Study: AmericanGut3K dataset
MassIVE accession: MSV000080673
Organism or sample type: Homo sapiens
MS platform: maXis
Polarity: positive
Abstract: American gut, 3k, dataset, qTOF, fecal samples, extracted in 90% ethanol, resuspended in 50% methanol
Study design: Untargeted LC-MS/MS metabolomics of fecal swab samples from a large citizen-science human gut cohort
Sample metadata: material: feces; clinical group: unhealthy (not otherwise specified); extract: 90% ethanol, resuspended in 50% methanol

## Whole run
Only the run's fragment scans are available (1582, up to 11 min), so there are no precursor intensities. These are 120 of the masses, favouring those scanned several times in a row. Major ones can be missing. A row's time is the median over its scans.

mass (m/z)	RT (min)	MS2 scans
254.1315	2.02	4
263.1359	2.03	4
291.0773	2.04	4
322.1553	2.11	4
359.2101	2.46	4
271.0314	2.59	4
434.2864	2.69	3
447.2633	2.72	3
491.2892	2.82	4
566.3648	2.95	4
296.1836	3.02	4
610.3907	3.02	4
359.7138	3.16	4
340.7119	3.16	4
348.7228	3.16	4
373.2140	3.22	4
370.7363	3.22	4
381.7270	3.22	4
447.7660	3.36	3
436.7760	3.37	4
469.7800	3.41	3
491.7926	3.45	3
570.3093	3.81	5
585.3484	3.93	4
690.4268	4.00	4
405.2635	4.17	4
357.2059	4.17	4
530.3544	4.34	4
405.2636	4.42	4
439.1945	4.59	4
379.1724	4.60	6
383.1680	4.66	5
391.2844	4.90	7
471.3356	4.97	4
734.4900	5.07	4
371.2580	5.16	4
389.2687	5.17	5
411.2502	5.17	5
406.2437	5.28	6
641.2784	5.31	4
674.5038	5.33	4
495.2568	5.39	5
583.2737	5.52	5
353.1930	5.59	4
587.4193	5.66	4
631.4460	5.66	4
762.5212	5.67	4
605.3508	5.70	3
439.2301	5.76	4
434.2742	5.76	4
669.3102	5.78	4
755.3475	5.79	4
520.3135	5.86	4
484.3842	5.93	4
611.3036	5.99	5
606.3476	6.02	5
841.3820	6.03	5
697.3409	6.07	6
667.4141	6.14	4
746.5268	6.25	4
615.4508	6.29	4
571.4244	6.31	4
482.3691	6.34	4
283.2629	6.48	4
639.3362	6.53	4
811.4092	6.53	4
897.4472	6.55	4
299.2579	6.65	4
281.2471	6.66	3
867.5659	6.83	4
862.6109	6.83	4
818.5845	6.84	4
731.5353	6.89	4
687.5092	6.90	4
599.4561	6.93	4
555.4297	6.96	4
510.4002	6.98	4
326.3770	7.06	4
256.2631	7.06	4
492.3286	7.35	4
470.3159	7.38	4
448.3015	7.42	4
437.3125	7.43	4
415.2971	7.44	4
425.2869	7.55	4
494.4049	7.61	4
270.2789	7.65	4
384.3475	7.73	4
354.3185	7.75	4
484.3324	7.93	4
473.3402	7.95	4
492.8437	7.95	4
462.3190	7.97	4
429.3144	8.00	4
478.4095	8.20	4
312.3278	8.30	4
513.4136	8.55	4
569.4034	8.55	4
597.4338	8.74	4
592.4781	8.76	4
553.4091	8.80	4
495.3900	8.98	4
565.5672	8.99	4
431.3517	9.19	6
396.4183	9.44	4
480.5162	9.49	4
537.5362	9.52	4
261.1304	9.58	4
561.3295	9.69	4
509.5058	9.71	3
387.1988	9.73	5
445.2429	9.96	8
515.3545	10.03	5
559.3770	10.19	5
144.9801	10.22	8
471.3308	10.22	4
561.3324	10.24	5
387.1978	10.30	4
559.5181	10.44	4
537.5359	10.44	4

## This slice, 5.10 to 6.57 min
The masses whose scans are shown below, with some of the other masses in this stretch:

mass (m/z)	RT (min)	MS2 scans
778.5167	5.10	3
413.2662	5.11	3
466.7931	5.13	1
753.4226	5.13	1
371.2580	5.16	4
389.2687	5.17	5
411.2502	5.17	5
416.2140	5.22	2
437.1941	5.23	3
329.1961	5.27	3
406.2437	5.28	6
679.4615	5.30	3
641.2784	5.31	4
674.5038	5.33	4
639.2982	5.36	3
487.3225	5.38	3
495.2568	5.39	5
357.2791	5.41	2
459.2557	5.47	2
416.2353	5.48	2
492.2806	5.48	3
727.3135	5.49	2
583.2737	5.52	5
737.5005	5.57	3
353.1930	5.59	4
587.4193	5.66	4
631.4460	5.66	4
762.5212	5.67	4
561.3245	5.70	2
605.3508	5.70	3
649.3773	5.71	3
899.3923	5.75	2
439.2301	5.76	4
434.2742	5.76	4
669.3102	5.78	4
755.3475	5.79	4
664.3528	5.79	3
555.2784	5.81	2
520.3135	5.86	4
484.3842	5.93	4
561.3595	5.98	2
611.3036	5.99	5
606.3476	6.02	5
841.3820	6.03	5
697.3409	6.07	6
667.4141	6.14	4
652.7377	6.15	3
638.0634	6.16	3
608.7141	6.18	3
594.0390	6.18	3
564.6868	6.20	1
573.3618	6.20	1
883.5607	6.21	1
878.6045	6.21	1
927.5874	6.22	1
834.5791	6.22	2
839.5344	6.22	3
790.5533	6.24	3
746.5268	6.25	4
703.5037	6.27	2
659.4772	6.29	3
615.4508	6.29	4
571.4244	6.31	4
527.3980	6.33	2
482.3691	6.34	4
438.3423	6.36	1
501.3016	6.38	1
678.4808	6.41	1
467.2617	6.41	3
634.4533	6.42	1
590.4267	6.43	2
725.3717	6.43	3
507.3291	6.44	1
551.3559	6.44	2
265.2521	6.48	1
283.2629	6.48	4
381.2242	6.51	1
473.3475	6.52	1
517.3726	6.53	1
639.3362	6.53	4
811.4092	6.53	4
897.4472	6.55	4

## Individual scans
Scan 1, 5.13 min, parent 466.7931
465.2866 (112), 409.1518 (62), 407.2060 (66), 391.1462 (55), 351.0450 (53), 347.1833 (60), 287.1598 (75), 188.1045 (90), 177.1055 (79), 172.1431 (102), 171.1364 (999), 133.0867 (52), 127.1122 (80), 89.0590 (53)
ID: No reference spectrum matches. Formula: undetermined. Low-mass fragments fit 172.1431 C8H18N3O+, 127.1122 C8H15O+, 89.0590 C4H9O2+.

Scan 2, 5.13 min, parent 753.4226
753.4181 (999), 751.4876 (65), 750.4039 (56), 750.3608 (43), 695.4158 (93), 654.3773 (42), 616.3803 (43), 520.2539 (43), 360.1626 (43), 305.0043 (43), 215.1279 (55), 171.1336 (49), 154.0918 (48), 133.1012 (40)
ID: The ion is C34H66NaO16+. This ion alone may not settle the call.

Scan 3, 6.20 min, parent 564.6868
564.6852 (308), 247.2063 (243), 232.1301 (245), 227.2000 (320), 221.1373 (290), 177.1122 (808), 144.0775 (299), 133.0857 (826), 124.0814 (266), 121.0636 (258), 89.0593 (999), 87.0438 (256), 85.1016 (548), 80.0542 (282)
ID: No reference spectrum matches. Formula: undetermined. Low-mass fragments fit 89.0593 C4H9O2+, 87.0438 C4H7O2+, 85.1016 C6H13+. Possible markers: 89.0593 (polyethylene glycol unit).

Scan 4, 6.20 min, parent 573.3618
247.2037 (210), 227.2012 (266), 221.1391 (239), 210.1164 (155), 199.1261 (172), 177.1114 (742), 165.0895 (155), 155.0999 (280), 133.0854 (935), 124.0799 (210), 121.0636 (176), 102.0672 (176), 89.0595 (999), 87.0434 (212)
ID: Likely formula C30H52O10 ([M+H]+, ion C30H53O10+). Confidence 0.84.
Assigned peaks: 87.0434 C4H7O2+; 89.0595 C4H9O2+; 121.0636 C8H9O+; 133.0854 C6H13O3+; 221.1391 C10H21O5+; 227.2012 C14H27O2+; 247.2037 C17H27O+

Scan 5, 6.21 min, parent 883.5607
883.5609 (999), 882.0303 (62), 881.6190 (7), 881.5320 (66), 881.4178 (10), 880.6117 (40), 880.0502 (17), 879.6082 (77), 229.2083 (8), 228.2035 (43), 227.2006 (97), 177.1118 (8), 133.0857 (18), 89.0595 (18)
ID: [M+Na]+ of C42H84O17; a weak lead is CCCCCCCCCCCC(=O)OCCOCCOCCOCCOCCOCCOCCOCCOCCOCCOCCOCCOCCOCCOCCO or something close to it.

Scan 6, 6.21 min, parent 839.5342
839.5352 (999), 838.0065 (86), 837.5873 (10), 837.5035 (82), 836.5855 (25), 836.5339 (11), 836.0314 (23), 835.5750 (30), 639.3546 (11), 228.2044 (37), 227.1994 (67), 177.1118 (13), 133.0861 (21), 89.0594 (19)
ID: Best ion formula, uncertain: C40H80NaO16+.

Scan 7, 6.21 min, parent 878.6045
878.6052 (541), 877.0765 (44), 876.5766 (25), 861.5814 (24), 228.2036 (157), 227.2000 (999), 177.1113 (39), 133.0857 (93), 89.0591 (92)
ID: Comes out with scan 5, and together they fit one molecule, C42H84O17, as [M+Na]+ there and [M+NH4]+ here. Likely CCCCCCCCCCCC(=O)OCCOCCOCCOCCOCCOCCOCCOCCOCCOCCOCCOCCOCCOCCOCCO or a close isomer (C42H84O17, [M+NH4]+). Confidence 0.76. Likely class: Fatty Acyls.
Assigned peaks: 89.0591 C4H9O2+; 133.0857 C6H13O3+; 227.2000 C14H27O2+; 878.6052 C42H88NO17+ (precursor)

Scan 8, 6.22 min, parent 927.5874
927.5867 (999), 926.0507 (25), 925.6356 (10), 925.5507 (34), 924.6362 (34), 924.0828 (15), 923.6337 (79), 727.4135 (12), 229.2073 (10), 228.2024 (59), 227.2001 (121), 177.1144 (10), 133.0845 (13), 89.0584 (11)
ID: Best ion formula, uncertain: C44H88NaO18+. This scan alone may not settle the call.

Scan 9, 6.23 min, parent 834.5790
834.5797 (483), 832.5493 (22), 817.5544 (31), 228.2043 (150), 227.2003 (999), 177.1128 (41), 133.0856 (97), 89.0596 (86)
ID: Likely CCCCCCCCCCCC(=O)OCCOCCOCCOCCOCCOCCOCCOCCOCCOCCOCCOCCOCCOCCO or a close isomer (C40H80O16, [M+NH4]+). Confidence 0.76. Likely class: Fatty Acyls.
Assigned peaks: 89.0596 C4H9O2+; 133.0856 C6H13O3+; 227.2003 C14H27O2+; 834.5797 C40H84NO16+ (precursor)

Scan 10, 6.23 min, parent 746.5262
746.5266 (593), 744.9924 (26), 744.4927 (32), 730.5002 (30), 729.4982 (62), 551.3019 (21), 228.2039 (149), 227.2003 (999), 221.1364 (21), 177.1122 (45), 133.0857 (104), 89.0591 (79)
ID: Likely CCCCCCCCCCCC(=O)OCCOCCOCCOCCOCCOCCOCCOCCOCCOCCOCCOCCO or a close isomer (C36H72O14, [M+NH4]+). Confidence 0.72. Likely class: Fatty Acyls.
Assigned peaks: 89.0591 C4H9O2+; 133.0857 C6H13O3+; 227.2003 C14H27O2+; 729.4982 C36H73O14+ (NH3 lost); 746.5266 C36H76NO14+ (precursor)

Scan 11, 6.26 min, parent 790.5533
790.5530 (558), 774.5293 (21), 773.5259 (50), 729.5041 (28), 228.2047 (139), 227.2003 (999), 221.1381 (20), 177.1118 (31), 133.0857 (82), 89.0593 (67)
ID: Likely CCCCCCCCCCCC(=O)OCCOCCOCCOCCOCCOCCOCCOCCOCCOCCOCCOCCOCCO or a close isomer (C38H76O15, [M+NH4]+). Confidence 0.74. Likely class: Fatty Acyls.
Assigned peaks: 89.0593 C4H9O2+; 133.0857 C6H13O3+; 227.2003 C14H27O2+; 773.5259 C38H77O15+ (NH3 lost); 790.5530 C38H80NO15+ (precursor)

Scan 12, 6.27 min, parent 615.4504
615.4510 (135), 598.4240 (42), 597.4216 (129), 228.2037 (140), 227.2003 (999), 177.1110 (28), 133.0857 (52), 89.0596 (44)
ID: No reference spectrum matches. Ranked ion formulas (unconfirmed): C34H63O9+, score 0.11; C35H59N4O5+, score 0.08.

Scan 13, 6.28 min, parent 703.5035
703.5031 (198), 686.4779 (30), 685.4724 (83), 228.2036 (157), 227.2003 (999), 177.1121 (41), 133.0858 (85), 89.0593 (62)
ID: Best ion formula, uncertain: C34H72NO13+. The selected precursor is its M+1 isotope peak. Confidence 0.62.

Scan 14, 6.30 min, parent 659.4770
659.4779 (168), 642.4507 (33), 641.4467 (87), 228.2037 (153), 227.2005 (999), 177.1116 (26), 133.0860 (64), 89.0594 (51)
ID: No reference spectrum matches. Formula: undetermined. Low-mass fragments fit 133.0860 C6H13O3+, 89.0594 C4H9O2+.

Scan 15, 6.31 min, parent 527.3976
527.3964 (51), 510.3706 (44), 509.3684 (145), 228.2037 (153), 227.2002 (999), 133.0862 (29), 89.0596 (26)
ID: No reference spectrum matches. Ranked ion formulas (unconfirmed): C31H51N4O3+, score 0.15.

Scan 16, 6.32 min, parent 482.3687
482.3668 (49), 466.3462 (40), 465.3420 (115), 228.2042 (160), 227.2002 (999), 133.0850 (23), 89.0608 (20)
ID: Likely CCCCCCCCCCCC(=O)OCCOCCOCCOCCOCCOCCO or a close isomer (C24H48O8, [M+NH4]+). Confidence 0.77. Likely class: Fatty Acyls.
Assigned peaks: 227.2002 C14H27O2+; 465.3420 C24H49O8+ (NH3 lost); 482.3668 C24H52NO8+ (precursor)

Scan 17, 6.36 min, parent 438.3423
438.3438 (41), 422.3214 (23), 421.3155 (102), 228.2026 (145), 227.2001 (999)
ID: Likely CCCCCCCCCCCC(=O)OCCOCCOCCOCCOCCO or a close isomer (C22H44O7, [M+NH4]+). Confidence 0.75. Likely class: Fatty Acyls.
Assigned peaks: 227.2001 C14H27O2+; 421.3155 C22H45O7+ (NH3 lost); 438.3438 C22H48NO7+ (precursor)

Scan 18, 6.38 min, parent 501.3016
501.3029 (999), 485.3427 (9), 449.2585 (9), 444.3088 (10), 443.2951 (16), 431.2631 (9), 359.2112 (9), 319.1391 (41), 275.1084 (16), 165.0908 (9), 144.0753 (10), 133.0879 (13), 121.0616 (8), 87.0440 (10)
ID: Best ion formula, uncertain: C22H41N6O7+. This spectrum alone may not be enough to confirm it.

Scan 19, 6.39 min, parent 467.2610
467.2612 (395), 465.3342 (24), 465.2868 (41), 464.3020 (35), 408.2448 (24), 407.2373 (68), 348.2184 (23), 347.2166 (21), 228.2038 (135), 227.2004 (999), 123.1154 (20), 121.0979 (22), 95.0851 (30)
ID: Likely formula C23H40O8 ([M+Na]+, ion C23H40NaO8+). Confidence 0.85.
Assigned peaks: 227.2004 C14H27O2+; 407.2373 C21H36NaO6+ (C2H4O2 lost); 467.2612 C23H40NaO8+ (precursor)

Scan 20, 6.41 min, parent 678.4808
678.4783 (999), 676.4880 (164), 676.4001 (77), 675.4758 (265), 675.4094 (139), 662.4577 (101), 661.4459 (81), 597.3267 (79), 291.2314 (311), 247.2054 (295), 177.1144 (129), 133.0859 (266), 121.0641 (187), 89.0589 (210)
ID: Best ion formula, uncertain: C35H68NO11+. Confidence 0.64.
Assigned peaks: 89.0589 C4H9O2+; 121.0641 C8H9O+; 133.0859 C6H13O3+; 247.2054 C17H27O+; 291.2314 C19H31O2+; 678.4783 C35H68NO11+ (precursor)

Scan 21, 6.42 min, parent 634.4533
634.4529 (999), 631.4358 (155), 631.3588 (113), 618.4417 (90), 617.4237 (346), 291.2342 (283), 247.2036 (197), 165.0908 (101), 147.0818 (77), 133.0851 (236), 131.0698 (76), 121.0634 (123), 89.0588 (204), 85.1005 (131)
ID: [M+NH4]+ of C33H60O10; best candidate, uncertain: Nonoxynol-9, CCCCCCCCCc1ccc(OCCOCCOCCOCCOCCOCCOCCOCCOCCO)cc1.

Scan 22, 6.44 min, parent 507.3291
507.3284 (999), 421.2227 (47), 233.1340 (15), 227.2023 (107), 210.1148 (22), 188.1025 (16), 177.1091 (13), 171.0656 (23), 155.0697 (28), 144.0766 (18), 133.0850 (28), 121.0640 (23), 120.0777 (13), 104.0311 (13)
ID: The ion is C27H48NaO7+. This scan alone may not settle the call.

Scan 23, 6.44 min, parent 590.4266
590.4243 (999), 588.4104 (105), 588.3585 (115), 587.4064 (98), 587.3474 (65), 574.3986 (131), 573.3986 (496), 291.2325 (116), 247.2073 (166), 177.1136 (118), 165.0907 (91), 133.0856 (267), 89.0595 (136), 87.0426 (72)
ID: Best ion formula, uncertain: C31H60NO9+. Confidence 0.79.
Assigned peaks: 165.0907 C10H13O2+; 291.2325 C19H31O2+; 573.3986 C31H57O9+ (NH3 lost); 590.4243 C31H60NO9+ (precursor)

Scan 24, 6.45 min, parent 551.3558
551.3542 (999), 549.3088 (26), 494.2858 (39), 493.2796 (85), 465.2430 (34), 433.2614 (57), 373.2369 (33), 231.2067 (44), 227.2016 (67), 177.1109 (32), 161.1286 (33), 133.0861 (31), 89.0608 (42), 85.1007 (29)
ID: The ion is C29H52NaO8+. This ion alone may not settle the call.

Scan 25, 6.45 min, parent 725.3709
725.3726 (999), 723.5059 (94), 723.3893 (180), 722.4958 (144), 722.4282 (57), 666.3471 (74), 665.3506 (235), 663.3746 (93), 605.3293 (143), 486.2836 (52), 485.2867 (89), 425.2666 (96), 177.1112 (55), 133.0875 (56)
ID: Best ion formula, uncertain: C35H58NaO14+. This scan alone may not settle the call.

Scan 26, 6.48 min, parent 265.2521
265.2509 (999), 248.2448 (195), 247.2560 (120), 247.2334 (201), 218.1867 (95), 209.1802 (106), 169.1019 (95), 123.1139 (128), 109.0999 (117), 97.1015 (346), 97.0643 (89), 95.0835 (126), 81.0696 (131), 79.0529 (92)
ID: The ion is C18H33O+.

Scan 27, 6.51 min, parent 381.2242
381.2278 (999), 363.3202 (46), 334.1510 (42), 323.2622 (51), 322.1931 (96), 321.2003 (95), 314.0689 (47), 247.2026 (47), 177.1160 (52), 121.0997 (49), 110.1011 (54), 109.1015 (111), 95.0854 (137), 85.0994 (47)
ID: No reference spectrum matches. Formula: undetermined. Low-mass fragments fit 109.1015 C8H13+, 95.0854 C7H11+.

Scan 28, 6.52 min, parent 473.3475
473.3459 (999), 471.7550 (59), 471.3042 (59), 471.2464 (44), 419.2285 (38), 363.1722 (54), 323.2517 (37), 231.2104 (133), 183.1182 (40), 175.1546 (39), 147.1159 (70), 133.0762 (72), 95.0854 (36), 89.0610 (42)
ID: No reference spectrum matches. Formula: undetermined. Low-mass fragments fit 147.1159 C11H15+, 95.0854 C7H11+.

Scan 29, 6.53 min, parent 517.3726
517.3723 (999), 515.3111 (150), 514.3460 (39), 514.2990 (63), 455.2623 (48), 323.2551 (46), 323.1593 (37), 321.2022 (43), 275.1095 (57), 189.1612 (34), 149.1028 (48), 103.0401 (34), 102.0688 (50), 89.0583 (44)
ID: Best ion formula, uncertain: C28H53O8+. This scan alone may not settle the call.

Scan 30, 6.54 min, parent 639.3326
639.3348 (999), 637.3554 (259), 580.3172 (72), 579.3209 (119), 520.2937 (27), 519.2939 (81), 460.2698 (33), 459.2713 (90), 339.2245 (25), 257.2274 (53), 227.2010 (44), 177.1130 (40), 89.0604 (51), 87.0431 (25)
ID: Best ion formula, uncertain: C31H52NaO12+. This scan alone may not settle the call.

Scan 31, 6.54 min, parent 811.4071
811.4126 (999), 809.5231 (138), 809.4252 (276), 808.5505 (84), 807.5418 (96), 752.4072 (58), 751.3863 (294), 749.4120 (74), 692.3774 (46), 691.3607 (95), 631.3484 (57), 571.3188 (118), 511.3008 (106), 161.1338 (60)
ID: Best ion formula, uncertain: C39H64NaO16+. This scan alone may not settle the call.

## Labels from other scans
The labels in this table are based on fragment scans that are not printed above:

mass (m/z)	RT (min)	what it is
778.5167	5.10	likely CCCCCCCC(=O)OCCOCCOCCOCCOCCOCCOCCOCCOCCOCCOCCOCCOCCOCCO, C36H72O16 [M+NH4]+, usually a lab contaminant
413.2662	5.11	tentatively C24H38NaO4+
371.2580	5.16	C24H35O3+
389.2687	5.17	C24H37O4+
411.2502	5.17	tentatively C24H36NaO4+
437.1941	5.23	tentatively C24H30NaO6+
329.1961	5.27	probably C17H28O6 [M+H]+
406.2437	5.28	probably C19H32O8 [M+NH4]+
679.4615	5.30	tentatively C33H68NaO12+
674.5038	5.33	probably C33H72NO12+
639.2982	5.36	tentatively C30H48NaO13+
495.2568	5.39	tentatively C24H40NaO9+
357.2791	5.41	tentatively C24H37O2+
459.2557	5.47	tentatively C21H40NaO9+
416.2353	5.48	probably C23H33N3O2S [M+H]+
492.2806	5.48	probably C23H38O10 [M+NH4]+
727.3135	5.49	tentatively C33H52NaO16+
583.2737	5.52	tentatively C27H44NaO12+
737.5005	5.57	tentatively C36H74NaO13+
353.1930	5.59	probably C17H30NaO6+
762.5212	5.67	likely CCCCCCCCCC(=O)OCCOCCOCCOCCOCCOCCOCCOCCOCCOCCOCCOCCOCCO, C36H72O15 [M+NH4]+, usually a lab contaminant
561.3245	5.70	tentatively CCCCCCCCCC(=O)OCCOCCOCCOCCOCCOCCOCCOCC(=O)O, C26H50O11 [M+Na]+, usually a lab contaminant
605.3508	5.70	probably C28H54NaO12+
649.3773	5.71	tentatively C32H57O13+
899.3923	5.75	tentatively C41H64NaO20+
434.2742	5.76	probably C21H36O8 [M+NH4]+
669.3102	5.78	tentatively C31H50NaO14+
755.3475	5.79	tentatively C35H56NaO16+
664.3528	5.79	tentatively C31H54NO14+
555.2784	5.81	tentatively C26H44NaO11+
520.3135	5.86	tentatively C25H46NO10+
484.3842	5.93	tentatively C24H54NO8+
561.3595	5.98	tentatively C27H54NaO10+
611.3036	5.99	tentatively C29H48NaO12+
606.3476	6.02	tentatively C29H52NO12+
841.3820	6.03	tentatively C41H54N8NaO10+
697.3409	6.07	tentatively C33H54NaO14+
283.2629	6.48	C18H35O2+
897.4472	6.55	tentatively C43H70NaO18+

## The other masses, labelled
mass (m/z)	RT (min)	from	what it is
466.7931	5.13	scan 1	no label
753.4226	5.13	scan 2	probably C34H66NaO16+
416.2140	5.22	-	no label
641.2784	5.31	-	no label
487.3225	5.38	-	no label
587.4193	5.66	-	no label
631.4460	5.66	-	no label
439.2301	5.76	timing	probably [M+Na]+ of the molecule that gives 434.2742 (C21H36O8)
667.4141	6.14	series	likely an ethoxylated polymer, one of a series with steps of C2H4O
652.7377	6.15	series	likely an ethoxylated polymer, one of a series with steps of C2H4O
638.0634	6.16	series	likely an ethoxylated polymer, one of a series with steps of C2H4O
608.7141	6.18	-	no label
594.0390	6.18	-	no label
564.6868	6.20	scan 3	no label
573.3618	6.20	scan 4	probably C30H52O10 [M+H]+
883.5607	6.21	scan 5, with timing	probably [M+Na]+ of the molecule that gives 878.6045 (C42H84O17), usually a lab contaminant
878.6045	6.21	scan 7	likely CCCCCCCCCCCC(=O)OCCOCCOCCOCCOCCOCCOCCOCCOCCOCCOCCOCCOCCOCCOCCO or an isomer, C42H84O17 [M+NH4]+, usually a lab contaminant
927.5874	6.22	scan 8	tentatively C44H88NaO18+
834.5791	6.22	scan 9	likely CCCCCCCCCCCC(=O)OCCOCCOCCOCCOCCOCCOCCOCCOCCOCCOCCOCCOCCOCCO or an isomer, C40H80O16 [M+NH4]+, usually a lab contaminant
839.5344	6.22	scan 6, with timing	probably [M+Na]+ of the molecule that gives 834.5791 (C40H80O16), usually a lab contaminant
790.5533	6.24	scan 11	likely CCCCCCCCCCCC(=O)OCCOCCOCCOCCOCCOCCOCCOCCOCCOCCOCCOCCOCCO or an isomer, C38H76O15 [M+NH4]+, usually a lab contaminant
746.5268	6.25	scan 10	likely CCCCCCCCCCCC(=O)OCCOCCOCCOCCOCCOCCOCCOCCOCCOCCOCCOCCO or an isomer, C36H72O14 [M+NH4]+, usually a lab contaminant
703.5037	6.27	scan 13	perhaps an isotope peak of C34H72NO13+, in a PEG-type series, so probably a contaminant
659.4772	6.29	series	likely an ethoxylated polymer, one of a series with steps of C2H4O
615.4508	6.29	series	likely an ethoxylated polymer, one of a series with steps of C2H4O
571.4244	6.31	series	likely an ethoxylated polymer, one of a series with steps of C2H4O
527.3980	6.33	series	likely an ethoxylated polymer, one of a series with steps of C2H4O
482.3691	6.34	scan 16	likely CCCCCCCCCCCC(=O)OCCOCCOCCOCCOCCOCCO or an isomer, C24H48O8 [M+NH4]+, usually a lab contaminant
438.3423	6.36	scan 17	likely CCCCCCCCCCCC(=O)OCCOCCOCCOCCOCCO or an isomer, C22H44O7 [M+NH4]+, usually a lab contaminant
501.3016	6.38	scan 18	tentatively C22H41N6O7+
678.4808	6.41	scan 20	tentatively C35H68NO11+
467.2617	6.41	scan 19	probably C23H40O8 [M+Na]+
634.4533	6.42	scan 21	tentatively Nonoxynol-9, C33H60O10 [M+NH4]+, usually a lab contaminant
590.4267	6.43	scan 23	tentatively C31H60NO9+
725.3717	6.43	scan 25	tentatively C35H58NaO14+
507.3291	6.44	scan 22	probably C27H48NaO7+
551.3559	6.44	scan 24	probably C29H52NaO8+
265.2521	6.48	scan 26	probably C18H33O+
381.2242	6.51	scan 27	no label
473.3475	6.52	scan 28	no label
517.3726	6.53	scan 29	tentatively C28H53O8+
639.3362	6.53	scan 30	tentatively C31H52NaO12+
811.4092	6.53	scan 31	tentatively C39H64NaO16+

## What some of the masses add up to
- At 5.76 min, 2 masses probably come from one molecule, C21H36O8: 434.2742 [M+NH4]+ and 439.2301 [M+Na]+.
- At 6.21 min, 2 masses probably come from one molecule, likely CCCCCCCCCCCC(=O)OCCOCCOCCOCCOCCOCCOCCOCCOCCOCCOCCOCCOCCOCCOCCO or an isomer (C42H84O17), usually a lab contaminant: 878.6045 [M+NH4]+ and 883.5607 [M+Na]+.
- At 6.22 min, 2 masses probably come from one molecule, likely CCCCCCCCCCCC(=O)OCCOCCOCCOCCOCCOCCOCCOCCOCCOCCOCCOCCOCCOCCO or an isomer (C40H80O16), usually a lab contaminant: 834.5791 [M+NH4]+ and 839.5344 [M+Na]+.